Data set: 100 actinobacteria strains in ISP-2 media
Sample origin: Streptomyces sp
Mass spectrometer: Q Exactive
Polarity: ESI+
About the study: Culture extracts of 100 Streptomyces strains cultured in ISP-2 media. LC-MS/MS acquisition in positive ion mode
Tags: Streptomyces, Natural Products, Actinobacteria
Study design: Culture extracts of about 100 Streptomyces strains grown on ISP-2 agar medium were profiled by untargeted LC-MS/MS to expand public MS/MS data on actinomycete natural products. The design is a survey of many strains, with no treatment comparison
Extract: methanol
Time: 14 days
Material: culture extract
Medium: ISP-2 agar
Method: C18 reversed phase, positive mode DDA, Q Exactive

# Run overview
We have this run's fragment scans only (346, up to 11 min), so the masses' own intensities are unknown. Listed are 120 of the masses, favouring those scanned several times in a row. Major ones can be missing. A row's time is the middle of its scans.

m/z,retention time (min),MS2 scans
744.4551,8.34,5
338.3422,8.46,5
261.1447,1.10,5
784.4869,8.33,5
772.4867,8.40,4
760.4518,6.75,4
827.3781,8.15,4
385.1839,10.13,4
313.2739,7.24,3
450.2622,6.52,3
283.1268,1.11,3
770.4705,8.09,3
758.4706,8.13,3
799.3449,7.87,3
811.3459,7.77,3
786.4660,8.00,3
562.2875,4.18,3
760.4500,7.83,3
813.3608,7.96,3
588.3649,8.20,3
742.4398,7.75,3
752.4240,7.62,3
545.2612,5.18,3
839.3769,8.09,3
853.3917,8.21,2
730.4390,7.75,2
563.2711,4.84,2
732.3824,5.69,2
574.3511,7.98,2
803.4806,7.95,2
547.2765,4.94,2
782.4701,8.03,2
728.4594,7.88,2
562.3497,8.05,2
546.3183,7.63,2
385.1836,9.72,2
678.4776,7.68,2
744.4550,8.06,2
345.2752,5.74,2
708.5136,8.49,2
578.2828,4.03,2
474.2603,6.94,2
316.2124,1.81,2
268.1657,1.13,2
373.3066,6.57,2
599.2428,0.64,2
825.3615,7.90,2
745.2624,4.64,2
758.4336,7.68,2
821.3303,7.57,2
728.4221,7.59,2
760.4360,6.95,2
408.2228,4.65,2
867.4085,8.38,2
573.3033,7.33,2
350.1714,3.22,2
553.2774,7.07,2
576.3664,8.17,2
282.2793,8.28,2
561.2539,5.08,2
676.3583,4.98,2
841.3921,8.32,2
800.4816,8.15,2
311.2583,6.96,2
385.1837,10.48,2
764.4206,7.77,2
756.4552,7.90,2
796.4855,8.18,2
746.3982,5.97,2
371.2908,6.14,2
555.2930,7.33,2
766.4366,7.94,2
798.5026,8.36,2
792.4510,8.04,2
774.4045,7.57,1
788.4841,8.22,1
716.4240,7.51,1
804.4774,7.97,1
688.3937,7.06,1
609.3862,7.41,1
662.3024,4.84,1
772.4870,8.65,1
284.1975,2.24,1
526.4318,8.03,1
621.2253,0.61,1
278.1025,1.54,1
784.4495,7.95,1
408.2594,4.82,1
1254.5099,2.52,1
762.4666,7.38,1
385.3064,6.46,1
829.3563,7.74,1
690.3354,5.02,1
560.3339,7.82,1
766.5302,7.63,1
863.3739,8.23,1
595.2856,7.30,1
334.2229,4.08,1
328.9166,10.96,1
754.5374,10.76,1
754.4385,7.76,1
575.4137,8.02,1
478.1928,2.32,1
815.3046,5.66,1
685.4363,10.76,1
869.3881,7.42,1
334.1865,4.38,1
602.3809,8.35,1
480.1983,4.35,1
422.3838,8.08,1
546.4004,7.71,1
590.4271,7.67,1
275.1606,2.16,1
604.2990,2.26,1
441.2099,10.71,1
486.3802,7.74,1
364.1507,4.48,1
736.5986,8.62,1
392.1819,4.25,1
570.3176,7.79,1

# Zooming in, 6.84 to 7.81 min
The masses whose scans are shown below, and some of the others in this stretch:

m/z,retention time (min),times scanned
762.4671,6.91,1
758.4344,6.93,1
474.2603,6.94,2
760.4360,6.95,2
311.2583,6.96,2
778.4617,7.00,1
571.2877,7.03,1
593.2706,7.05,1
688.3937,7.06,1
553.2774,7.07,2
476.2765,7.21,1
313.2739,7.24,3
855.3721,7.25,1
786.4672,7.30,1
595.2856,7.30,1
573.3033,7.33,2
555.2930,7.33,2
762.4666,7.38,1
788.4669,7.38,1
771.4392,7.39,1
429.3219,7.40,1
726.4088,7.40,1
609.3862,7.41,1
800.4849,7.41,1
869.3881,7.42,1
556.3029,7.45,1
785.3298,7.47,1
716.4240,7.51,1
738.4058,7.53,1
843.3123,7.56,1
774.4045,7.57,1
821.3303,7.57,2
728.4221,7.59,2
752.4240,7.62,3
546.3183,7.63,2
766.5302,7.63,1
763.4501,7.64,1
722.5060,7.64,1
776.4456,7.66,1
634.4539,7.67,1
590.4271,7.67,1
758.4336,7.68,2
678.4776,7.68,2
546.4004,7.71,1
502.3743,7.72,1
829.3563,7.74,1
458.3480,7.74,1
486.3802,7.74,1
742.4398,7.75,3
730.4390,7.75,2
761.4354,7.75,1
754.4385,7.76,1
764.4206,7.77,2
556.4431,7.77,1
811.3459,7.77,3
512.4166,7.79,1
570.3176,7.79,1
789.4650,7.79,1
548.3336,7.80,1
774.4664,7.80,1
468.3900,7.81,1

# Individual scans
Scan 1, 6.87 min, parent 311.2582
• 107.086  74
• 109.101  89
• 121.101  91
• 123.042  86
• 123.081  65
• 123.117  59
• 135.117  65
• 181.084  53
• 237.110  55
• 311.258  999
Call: A weak lead: MG 16:1, C19H36O4, [M+H-H2O]+. Confidence 0.55.
Fragment ions:
  107.086: C8H11+
  109.101: C8H13+
  121.101: C9H13+
  123.081: C8H11O+
  123.117: C9H15+
  135.117: C10H15+
  311.258: C19H35O3+ (precursor)

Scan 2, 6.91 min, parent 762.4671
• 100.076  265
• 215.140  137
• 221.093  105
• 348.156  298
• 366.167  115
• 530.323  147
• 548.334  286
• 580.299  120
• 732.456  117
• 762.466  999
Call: Neutral losses: CH2O to 732.456. By mass alone: 100.076 C5H10NO+.

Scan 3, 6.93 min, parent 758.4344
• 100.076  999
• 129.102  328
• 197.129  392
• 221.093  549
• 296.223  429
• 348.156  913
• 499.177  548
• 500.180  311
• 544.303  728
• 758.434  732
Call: By mass alone: 129.102 C6H13N2O+, 100.076 C5H10NO+. Ranked ion formulas (unconfirmed): C39H60N5O10+ 0.10.

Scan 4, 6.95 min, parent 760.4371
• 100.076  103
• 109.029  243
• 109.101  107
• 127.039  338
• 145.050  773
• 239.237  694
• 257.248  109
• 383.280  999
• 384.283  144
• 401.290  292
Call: By mass alone: 127.039 C6H7O3+, 109.101 C8H13+, 109.029 C6H5O2+, 100.076 C5H10NO+.

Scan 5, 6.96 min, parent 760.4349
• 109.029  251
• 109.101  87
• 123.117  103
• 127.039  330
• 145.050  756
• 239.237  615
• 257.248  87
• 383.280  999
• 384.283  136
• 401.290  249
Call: By mass alone: 127.039 C6H7O3+, 123.117 C9H15+, 109.101 C8H13+, 109.029 C6H5O2+.

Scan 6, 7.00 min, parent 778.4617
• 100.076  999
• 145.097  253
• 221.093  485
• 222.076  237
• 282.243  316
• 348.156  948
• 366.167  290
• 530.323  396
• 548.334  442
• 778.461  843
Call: By mass alone: 145.097 C6H13N2O2+, 100.076 C5H10NO+.

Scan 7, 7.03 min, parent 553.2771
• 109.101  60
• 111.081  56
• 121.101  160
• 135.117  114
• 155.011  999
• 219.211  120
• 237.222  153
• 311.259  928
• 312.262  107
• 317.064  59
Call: Likely the lipid LPI 16:1 (C25H47O12P, [M+H-H2O]+). Confidence 0.71.
Fragment ions:
  109.101: C8H13+
  111.081: C7H11O+
  121.101: C9H13+
  135.117: C10H15+
  155.011: C3H8O5P+
  219.211: C16H27+
  237.222: C16H29O+
  311.259: C19H35O3+
  317.064: C9H18O10P+

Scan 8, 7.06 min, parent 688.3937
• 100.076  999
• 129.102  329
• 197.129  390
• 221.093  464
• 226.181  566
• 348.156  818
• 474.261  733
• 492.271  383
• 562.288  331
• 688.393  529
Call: By mass alone: 129.102 C6H13N2O+, 100.076 C5H10NO+.

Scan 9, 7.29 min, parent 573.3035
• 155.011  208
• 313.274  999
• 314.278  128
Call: Likely the lipid LPI 16:0 (C25H49O12P, [M+H]+). Confidence 0.90.
Fragment ions:
  155.011: C3H8O5P+
  313.274: C19H37O3+

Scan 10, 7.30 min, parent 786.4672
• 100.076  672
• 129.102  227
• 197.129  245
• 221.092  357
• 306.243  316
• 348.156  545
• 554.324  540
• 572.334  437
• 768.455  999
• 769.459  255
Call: Neutral losses: H2O to 768.455. By mass alone: 129.102 C6H13N2O+, 100.076 C5H10NO+.

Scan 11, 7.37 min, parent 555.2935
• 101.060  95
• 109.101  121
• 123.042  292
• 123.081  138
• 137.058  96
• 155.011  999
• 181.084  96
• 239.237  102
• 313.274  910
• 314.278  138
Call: A weak lead: LPI 16:0, C25H49O12P, [M+H-H2O]+. A better scan would help confirm this. Confidence 0.68.
Fragment ions:
  101.060: C5H9O2+
  109.101: C8H13+
  123.081: C8H11O+
  155.011: C3H8O5P+
  239.237: C16H31O+
  313.274: C19H37O3+

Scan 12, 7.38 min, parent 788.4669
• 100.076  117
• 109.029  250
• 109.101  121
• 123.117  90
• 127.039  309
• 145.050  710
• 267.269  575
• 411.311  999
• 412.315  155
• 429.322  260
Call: By mass alone: 127.039 C6H7O3+, 123.117 C9H15+, 109.101 C8H13+, 109.029 C6H5O2+, 100.076 C5H10NO+.

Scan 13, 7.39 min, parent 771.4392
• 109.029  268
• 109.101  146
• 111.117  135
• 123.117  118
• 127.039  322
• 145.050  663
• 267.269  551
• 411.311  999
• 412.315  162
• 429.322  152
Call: Tentative composition C36H67O17+. Confidence 0.60. Class: Saccharolipids.
Fragment ions:
  109.029: C6H5O2+
  109.101: C8H13+
  111.117: C8H15+
  123.117: C9H15+
  127.039: C6H7O3+
  145.050: C6H9O4+
  267.269: C18H35O+
  411.311: C24H43O5+
  429.322: C24H45O6+

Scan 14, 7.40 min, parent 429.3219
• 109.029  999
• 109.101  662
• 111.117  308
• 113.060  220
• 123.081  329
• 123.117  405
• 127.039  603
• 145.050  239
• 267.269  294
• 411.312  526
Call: Ion formula C24H45O6+; adduct and structure open. Confidence 0.98.
Fragment ions:
  109.029: C6H5O2+
  109.101: C8H13+
  111.117: C8H15+
  113.060: C6H9O2+
  123.081: C8H11O+
  123.117: C9H15+
  127.039: C6H7O3+
  145.050: C6H9O4+
  267.269: C18H35O+
  411.312: C24H43O5+ (H2O lost)

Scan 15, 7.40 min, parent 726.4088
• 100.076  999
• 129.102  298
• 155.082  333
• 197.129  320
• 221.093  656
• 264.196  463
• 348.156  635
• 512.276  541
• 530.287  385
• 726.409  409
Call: By mass alone: 129.102 C6H13N2O+, 100.076 C5H10NO+.

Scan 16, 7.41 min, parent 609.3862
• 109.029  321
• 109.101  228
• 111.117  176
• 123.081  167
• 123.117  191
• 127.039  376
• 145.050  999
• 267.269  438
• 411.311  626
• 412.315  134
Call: Tentative composition C30H57O12+. Confidence 0.66.
Ranked candidates for C30H56O12 [M+H]+:
  CCCCCCCCCCCCCCCCCC(=O)OCC1OC(OC2(CO)OC(CO)C(O)C2O)C(O)C(O)C1O (7%)
  CCCCCCCCCCCCCCCCCC(=O)OCC1(OC2OC(CO)C(O)C(O)C2O)OC(CO)C(O)C1O (6%)
  none of these (87%)
Fragment ions:
  109.029: C6H5O2+
  109.101: C8H13+
  111.117: C8H15+
  123.081: C8H11O+
  123.117: C9H15+
  127.039: C6H7O3+
  145.050: C6H9O4+
  267.269: C18H35O+
  411.311: C24H43O5+

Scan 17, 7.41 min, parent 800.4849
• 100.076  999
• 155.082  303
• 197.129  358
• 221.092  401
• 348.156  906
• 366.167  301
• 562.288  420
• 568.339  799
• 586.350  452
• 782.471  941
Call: Neutral losses: H2O to 782.471. By mass alone: 100.076 C5H10NO+.

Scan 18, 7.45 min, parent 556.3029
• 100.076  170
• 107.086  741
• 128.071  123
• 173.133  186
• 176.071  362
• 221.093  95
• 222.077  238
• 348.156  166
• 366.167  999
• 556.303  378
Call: By mass alone: 173.133 C13H17+, 128.071 C6H10NO2+, 107.086 C8H11+, 100.076 C5H10NO+.

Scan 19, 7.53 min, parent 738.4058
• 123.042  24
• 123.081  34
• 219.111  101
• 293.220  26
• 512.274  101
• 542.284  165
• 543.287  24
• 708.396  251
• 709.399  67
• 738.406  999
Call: Neutral losses: CH2O to 708.396. By mass alone: 123.081 C8H11O+.

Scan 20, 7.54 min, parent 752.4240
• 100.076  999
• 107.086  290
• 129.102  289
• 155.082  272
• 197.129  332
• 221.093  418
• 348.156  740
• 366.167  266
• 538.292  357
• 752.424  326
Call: By mass alone: 129.102 C6H13N2O+, 107.086 C8H11+, 100.076 C5H10NO+.

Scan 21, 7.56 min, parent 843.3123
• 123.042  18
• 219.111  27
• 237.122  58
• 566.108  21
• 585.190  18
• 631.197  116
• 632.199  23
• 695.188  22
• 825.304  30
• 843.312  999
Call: Neutral losses: H2O to 825.304.

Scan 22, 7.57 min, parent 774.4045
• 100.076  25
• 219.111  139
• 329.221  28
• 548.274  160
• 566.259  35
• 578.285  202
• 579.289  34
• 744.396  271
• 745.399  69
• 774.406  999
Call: Neutral losses: CH2O to 744.396. By mass alone: 100.076 C5H10NO+.

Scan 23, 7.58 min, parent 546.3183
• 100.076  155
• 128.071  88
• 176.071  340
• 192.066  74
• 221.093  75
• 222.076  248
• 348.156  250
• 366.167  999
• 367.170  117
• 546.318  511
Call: By mass alone: 128.071 C6H10NO2+, 100.076 C5H10NO+. Ranked ion formulas (unconfirmed): C29H44N3O7+ 0.15.

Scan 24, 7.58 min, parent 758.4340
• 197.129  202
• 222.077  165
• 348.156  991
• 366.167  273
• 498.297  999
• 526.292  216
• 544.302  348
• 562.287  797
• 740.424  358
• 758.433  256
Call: C39H60N5O10+; most likely C39H59N5O10 as [M+H]+. No structure assigned. A better scan would help confirm this. Confidence 0.82.
Ranked candidates for C39H59N5O10 [M+H]+:
  CCCCCCCCCC(OC(=O)C(CCCCN(O)C(=O)CC)NC(=O)c1nc(-c2ccccc2O)oc1C)C(C)C(=O)NC1CCCCN(O)C1=O (in silico) (14%)
  none of these (86%)
Fragment ions:
  197.129: C10H17N2O2+
  348.156: C17H22N3O5+
  366.167: C17H24N3O6+
  498.297: C28H40N3O5+
  526.292: C29H40N3O6+
  544.302: C29H42N3O7+
  562.287: C27H40N5O8+
  740.424: C39H58N5O9+ (H2O lost)
  758.433: C39H60N5O10+ (precursor)

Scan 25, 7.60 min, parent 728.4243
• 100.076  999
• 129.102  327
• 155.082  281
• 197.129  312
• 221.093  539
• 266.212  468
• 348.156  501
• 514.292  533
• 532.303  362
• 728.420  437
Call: C38H58N5O9+; most likely C38H57N5O9 as [M+H]+. No structure assigned. Confidence 0.79.
Ranked candidates for C38H57N5O9 [M+H]+:
  CCCCCCCCC=CC(=O)N(O)CCCCC(NC(=O)C1(C)COC(c2ccccc2O)=N1)C(=O)OC(C)CC(=O)NC1CCCCNC1=O (in silico) (7%)
  CCCCCCCCC=CC(=O)N(O)CCCCC(NC(=O)C1N=C(c2ccccc2O)OC1C)C(=O)OC(C)CC(=O)NC1CCCCNC1=O (in silico) (3%)
  none of these (90%)
Fragment ions:
  100.076: C5H10NO+
  129.102: C6H13N2O+
  155.082: C7H11N2O2+
  197.129: C10H17N2O2+
  221.093: C11H13N2O3+
  266.212: C16H28NO2+
  348.156: C17H22N3O5+
  514.292: C28H40N3O6+
  532.303: C28H42N3O7+
  728.420: C38H58N5O9+ (precursor)

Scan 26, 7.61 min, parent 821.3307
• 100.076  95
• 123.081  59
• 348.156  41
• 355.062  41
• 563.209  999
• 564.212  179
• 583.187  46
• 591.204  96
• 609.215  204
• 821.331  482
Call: By mass alone: 123.081 C8H11O+, 100.076 C5H10NO+.

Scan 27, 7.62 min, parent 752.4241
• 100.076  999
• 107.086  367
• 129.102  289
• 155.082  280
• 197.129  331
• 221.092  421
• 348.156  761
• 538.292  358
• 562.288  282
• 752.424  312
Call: By mass alone: 155.082 C7H11N2O2+, 129.102 C6H13N2O+, 107.086 C8H11+, 100.076 C5H10NO+.

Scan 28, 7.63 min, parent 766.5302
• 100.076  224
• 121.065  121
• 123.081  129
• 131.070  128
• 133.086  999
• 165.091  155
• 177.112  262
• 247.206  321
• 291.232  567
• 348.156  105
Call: Ion formula C39H76NO13+; adduct and structure open. Confidence 0.97. Class: Phenol ethers.
Fragment ions:
  121.065: C8H9O+
  123.081: C8H11O+
  131.070: C6H11O3+
  133.086: C6H13O3+
  165.091: C10H13O2+
  177.112: C8H17O4+
  247.206: C17H27O+
  291.232: C19H31O2+
  348.156: C19H24O6+•

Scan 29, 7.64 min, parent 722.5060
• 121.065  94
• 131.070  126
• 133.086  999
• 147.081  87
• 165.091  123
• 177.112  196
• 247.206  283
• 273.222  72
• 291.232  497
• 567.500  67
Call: [M+NH4]+ of C37H68O12; a weak lead is CCCCCCCCCc1ccc(OCCOCCOCCOCCOCCOCCOCCOCCOCCOCCOCCO)cc1 or something close to it. Confidence 0.53.
Ranked candidates for C37H68O12 [M+NH4]+:
  CCCCCCCCCc1ccc(OCCOCCOCCOCCOCCOCCOCCOCCOCCOCCOCCO)cc1 (39%)
  CCCCCCC(C)(C)c1ccc(OCCOCCOCCOCCOCCOCCOCCOCCOCCOCCOCCO)cc1 (5%)
  CCC(C)CCC(CC)c1ccc(OCCOCCOCCOCCOCCOCCOCCOCCOCCOCCOCCO)cc1 (5%)
  CCCCCC(C)(CC)c1ccc(OCCOCCOCCOCCOCCOCCOCCOCCOCCOCCOCCO)cc1 (4%)
  none of these (47%)
Fragment ions:
  121.065: C8H9O+
  131.070: C6H11O3+
  133.086: C6H13O3+
  147.081: C10H11O+
  165.091: C10H13O2+
  177.112: C8H17O4+
  247.206: C17H27O+
  273.222: C19H29O+
  291.232: C19H31O2+
  567.500: C35H67O5+

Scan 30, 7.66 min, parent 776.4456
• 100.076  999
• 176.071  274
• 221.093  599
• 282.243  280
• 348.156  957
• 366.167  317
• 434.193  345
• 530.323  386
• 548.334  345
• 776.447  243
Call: Tentative composition C39H62N5O11+. Confidence 0.62.
Ranked candidates for C39H61N5O11 [M+H]+:
  CCCCCCCCCCCC(=O)N(O)CCCCC(NC(=O)C1(C)COC(c2cccc(O)c2O)=N1)C(=O)OC(C)CC(=O)NC1CCCCN(O)C1=O (4%)
  CCCCCCCCCCCC(=O)N(O)CCCCC(NC(=O)C1(C)COC(c2ccccc2O)=N1)C(=O)OC(CO)CC(=O)NC1CCCCN(O)C1=O (in silico) (4%)
  CC(CC(=O)NC1CCCCN(O)C1=O)OC(=O)C(CCCCN(O)C(=O)CCCCCCCCCCCO)NC(=O)C1(C)COC(c2ccccc2O)=N1 (in silico) (3%)
  none of these (89%)
Fragment ions:
  100.076: C5H10NO+
  176.071: C10H10NO2+
  221.093: C11H13N2O3+
  282.243: C17H32NO2+
  348.156: C17H22N3O5+
  366.167: C17H24N3O6+
  434.193: C21H28N3O7+
  530.323: C29H44N3O6+
  776.447: C39H62N5O11+ (precursor)

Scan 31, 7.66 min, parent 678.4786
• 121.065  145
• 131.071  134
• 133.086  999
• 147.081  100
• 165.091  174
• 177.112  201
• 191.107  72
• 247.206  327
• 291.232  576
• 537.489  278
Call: [M+NH4]+ of C35H64O11; a weak lead is CCCCCCCCCc1ccc(OCCOCCOCCOCCOCCOCCOCCOCCOCCOCCO)cc1 or something close to it. Confidence 0.52.
Ranked candidates for C35H64O11 [M+NH4]+:
  CCCCCCCCCc1ccc(OCCOCCOCCOCCOCCOCCOCCOCCOCCOCCO)cc1 (20%)
  CCCCCC(C)(CC)c1ccc(OCCOCCOCCOCCOCCOCCOCCOCCOCCOCCO)cc1 (3%)
  none of these (77%)
Fragment ions:
  121.065: C8H9O+
  131.071: C6H11O3+
  133.086: C6H13O3+
  147.081: C10H11O+
  165.091: C10H13O2+
  177.112: C8H17O4+
  191.107: C12H15O2+
  247.206: C17H27O+
  291.232: C19H31O2+
  537.489: C34H65O4+

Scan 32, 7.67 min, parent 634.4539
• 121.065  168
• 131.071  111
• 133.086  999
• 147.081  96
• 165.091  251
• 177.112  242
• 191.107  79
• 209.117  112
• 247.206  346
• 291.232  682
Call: [M+NH4]+ of C33H60O10; best candidate, uncertain: Nonoxynol-9, CCCCCCCCCc1ccc(OCCOCCOCCOCCOCCOCCOCCOCCOCCO)cc1. Confidence 0.65.
Ranked candidates for C33H60O10 [M+NH4]+:
  Nonoxynol-9, CCCCCCCCCc1ccc(OCCOCCOCCOCCOCCOCCOCCOCCOCCO)cc1 (65%)
  CCC(C)CC(C)(CC)c1ccc(OCCOCCOCCOCCOCCOCCOCCOCCOCCO)cc1 (6%)
  CCC(C)CCC(CC)c1ccc(OCCOCCOCCOCCOCCOCCOCCOCCOCCO)cc1 (5%)
  CCCCCCC(C)(C)c1ccc(OCCOCCOCCOCCOCCOCCOCCOCCOCCO)cc1 (4%)
  none of these (20%)
Fragment ions:
  121.065: C8H9O+
  131.071: C6H11O3+
  133.086: C6H13O3+
  147.081: C10H11O+
  165.091: C10H13O2+
  177.112: C8H17O4+
  191.107: C12H15O2+
  209.117: C12H17O3+
  247.206: C17H27O+
  291.232: C19H31O2+

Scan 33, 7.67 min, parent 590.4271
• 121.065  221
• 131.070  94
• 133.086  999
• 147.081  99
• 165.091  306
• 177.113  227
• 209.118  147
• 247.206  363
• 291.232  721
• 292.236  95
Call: [M+NH4]+ of C31H56O9; a weak lead is CCCCCCCCCc1ccc(OCCOCCOCCOCCOCCOCCOCCOCCO)cc1 or something close to it. Confidence 0.52.
Ranked candidates for C31H56O9 [M+NH4]+:
  CCCCCCCCCc1ccc(OCCOCCOCCOCCOCCOCCOCCOCCO)cc1 (32%)
  CCCCCCC(C)(C)c1ccc(OCCOCCOCCOCCOCCOCCOCCOCCO)cc1 (6%)
  CCC(C)CCC(CC)c1ccc(OCCOCCOCCOCCOCCOCCOCCOCCO)cc1 (4%)
  CCCCC(CCCC)c1ccc(OCCOCCOCCOCCOCCOCCOCCOCCO)cc1 (4%)
  CCCCCC(C)(CC)c1ccc(OCCOCCOCCOCCOCCOCCOCCOCCO)cc1 (3%)
  none of these (51%)
Fragment ions:
  121.065: C8H9O+
  131.070: C6H11O3+
  147.081: C10H11O+
  165.091: C10H13O2+
  209.118: C12H17O3+
  247.206: C17H27O+
  291.232: C19H31O2+

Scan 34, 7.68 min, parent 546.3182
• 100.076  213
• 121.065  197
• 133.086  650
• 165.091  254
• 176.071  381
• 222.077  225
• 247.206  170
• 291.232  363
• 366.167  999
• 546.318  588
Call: Ranked ion formulas (unconfirmed): C27H49NO8P+ 0.56; C29H44N3O7+ 0.19. Top candidate: [M+H]+ of C27H48NO8P. Under C27H49NO8P+: peaks explained: 366.167 C15H29NO7P+, 291.232 C19H31O2+, 247.206 C17H27O+, 222.077 C11H12NO4+, 176.071 C10H10NO2+, 165.091 C10H13O2+, 121.065 C8H9O+, 100.076 C5H10NO+.

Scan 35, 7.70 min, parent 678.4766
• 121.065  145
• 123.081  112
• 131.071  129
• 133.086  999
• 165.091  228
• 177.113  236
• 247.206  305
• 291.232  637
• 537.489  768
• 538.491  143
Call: [M+NH4]+ of C35H64O11; a weak lead is CCCCCCCCCc1ccc(OCCOCCOCCOCCOCCOCCOCCOCCOCCOCCO)cc1 or something close to it. Confidence 0.52.
Ranked candidates for C35H64O11 [M+NH4]+:
  CCCCCCCCCc1ccc(OCCOCCOCCOCCOCCOCCOCCOCCOCCOCCO)cc1 (20%)
  CCCCCC(C)(CC)c1ccc(OCCOCCOCCOCCOCCOCCOCCOCCOCCOCCO)cc1 (3%)
  none of these (77%)
Fragment ions:
  121.065: C8H9O+
  123.081: C8H11O+
  131.071: C6H11O3+
  133.086: C6H13O3+
  165.091: C10H13O2+
  177.113: C8H17O4+
  247.206: C17H27O+
  291.232: C19H31O2+
  537.489: C34H65O4+

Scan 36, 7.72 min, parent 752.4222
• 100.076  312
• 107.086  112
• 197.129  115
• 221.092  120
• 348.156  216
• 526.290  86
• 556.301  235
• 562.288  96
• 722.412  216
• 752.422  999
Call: Tentative composition C38H59N5NaO9+. Another ion of the same compound would help confirm this. Confidence 0.69.
Fragment ions:
  100.076: C5H10NO+
  107.086: C8H11+
  197.129: C10H17N2O2+
  221.092: C11H13N2O3+
  722.412: C37H57N5NaO8+ (CH2O lost)
  752.422: C38H59N5NaO9+ (precursor)

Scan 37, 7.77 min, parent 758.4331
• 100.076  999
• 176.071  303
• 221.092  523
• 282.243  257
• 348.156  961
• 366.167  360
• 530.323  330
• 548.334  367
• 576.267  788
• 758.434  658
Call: C39H60N5O10+; most likely C39H59N5O10 as [M+H]+. No structure assigned. Confidence 0.84.
Ranked candidates for C39H59N5O10 [M+H]+:
  Nocardimicin B, CCCCCCCCCCCC(OC(=O)C(CCCCN(O)C(C)=O)NC(=O)c1coc(-c2ccccc2O)n1)C(C)C(=O)NC1CCCCN(O)C1=O (12%)
  CCCCCCCCCCCC(=O)N(O)CCCCC(NC(=O)C1(C)COC(c2ccccc2O)=N1)C(=O)OC(C)CC(=O)NC1CC=CCN(O)C1=O (in silico) (4%)
  CCCCCCCCCCCC(=O)N(O)CCCCC(NC(=O)C1(C)COC(c2ccccc2O)=N1)C(=O)OC(C)CC(=O)NC1CCC=CN(O)C1=O (in silico) (3%)
  none of these (81%)
Fragment ions:
  100.076: C5H10NO+
  176.071: C10H10NO2+
  221.092: C11H13N2O3+
  282.243: C17H32NO2+
  348.156: C17H22N3O5+
  366.167: C17H24N3O6+
  530.323: C29H44N3O6+
  548.334: C29H46N3O7+
  576.267: C27H38N5O9+
  758.434: C39H60N5O10+ (precursor)

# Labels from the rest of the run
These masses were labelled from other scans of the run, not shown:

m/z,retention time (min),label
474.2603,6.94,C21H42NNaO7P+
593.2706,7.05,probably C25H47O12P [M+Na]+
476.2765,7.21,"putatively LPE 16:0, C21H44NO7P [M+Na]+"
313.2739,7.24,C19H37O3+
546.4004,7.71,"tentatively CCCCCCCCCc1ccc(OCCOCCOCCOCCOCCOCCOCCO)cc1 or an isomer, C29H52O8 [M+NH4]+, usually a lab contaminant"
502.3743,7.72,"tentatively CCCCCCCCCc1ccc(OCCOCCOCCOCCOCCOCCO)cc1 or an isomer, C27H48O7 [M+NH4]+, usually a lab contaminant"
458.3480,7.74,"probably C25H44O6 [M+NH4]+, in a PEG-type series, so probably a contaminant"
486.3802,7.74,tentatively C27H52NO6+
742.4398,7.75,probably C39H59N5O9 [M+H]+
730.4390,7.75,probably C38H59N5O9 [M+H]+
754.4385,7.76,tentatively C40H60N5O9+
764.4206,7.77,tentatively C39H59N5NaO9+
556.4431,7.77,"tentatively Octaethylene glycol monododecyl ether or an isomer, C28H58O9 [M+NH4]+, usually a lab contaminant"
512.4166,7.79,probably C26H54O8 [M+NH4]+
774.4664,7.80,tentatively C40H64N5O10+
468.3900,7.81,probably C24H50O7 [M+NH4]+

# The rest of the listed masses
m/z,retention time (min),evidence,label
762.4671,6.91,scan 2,no label
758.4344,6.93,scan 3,no label
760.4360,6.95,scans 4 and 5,no label
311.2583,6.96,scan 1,"tentatively MG 16:1, C19H36O4 [M+H-H2O]+"
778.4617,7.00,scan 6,no label
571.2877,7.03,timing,probably [M+H]+ of the molecule that gives 553.2774 (likely LPI 16:1)
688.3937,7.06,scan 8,no label
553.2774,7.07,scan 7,"likely LPI 16:1, C25H47O12P [M+H-H2O]+"
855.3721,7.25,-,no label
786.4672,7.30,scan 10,no label
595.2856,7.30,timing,probably [M+Na]+ of the molecule that gives 573.3033 (likely LPI 16:0)
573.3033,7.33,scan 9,"likely LPI 16:0, C25H49O12P [M+H]+"
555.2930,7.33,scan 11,"tentatively LPI 16:0, C25H49O12P [M+H-H2O]+"
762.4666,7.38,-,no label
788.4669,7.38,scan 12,no label
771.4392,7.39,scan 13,tentatively C36H67O17+
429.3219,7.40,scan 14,C24H45O6+
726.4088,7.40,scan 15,no label
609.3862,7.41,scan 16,tentatively C30H57O12+
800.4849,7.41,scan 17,no label
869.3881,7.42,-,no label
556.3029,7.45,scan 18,no label
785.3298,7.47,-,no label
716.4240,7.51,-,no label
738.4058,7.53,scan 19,no label
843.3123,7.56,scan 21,no label
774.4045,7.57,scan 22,no label
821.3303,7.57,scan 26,no label
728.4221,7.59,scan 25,probably C38H57N5O9 [M+H]+
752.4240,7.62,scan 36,tentatively C38H59N5NaO9+
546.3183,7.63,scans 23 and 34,no label
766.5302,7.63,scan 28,"C39H76NO13+, in a PEG-type series, so probably a contaminant"
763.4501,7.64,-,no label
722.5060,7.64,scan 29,"tentatively CCCCCCCCCc1ccc(OCCOCCOCCOCCOCCOCCOCCOCCOCCOCCOCCO)cc1 or an isomer, C37H68O12 [M+NH4]+, usually a lab contaminant"
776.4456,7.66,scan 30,tentatively C39H62N5O11+
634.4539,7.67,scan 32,"tentatively Nonoxynol-9, C33H60O10 [M+NH4]+, usually a lab contaminant"
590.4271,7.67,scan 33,"tentatively CCCCCCCCCc1ccc(OCCOCCOCCOCCOCCOCCOCCOCCO)cc1 or an isomer, C31H56O9 [M+NH4]+, usually a lab contaminant"
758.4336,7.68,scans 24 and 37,probably C39H59N5O10 [M+H]+
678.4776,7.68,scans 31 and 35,"tentatively CCCCCCCCCc1ccc(OCCOCCOCCOCCOCCOCCOCCOCCOCCOCCO)cc1 or an isomer, C35H64O11 [M+NH4]+, usually a lab contaminant"
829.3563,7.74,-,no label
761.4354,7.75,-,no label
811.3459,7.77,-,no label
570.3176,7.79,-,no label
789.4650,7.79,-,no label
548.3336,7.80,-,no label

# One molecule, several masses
- At 7.07 min, 2 masses probably come from one molecule, likely LPI 16:1 (C25H47O12P): 553.2774 [M+H-H2O]+ and 571.2877 [M+H]+.
- At 7.33 min, 2 masses probably come from one molecule, likely LPI 16:0 (C25H49O12P): 573.3033 [M+H]+ and 595.2856 [M+Na]+.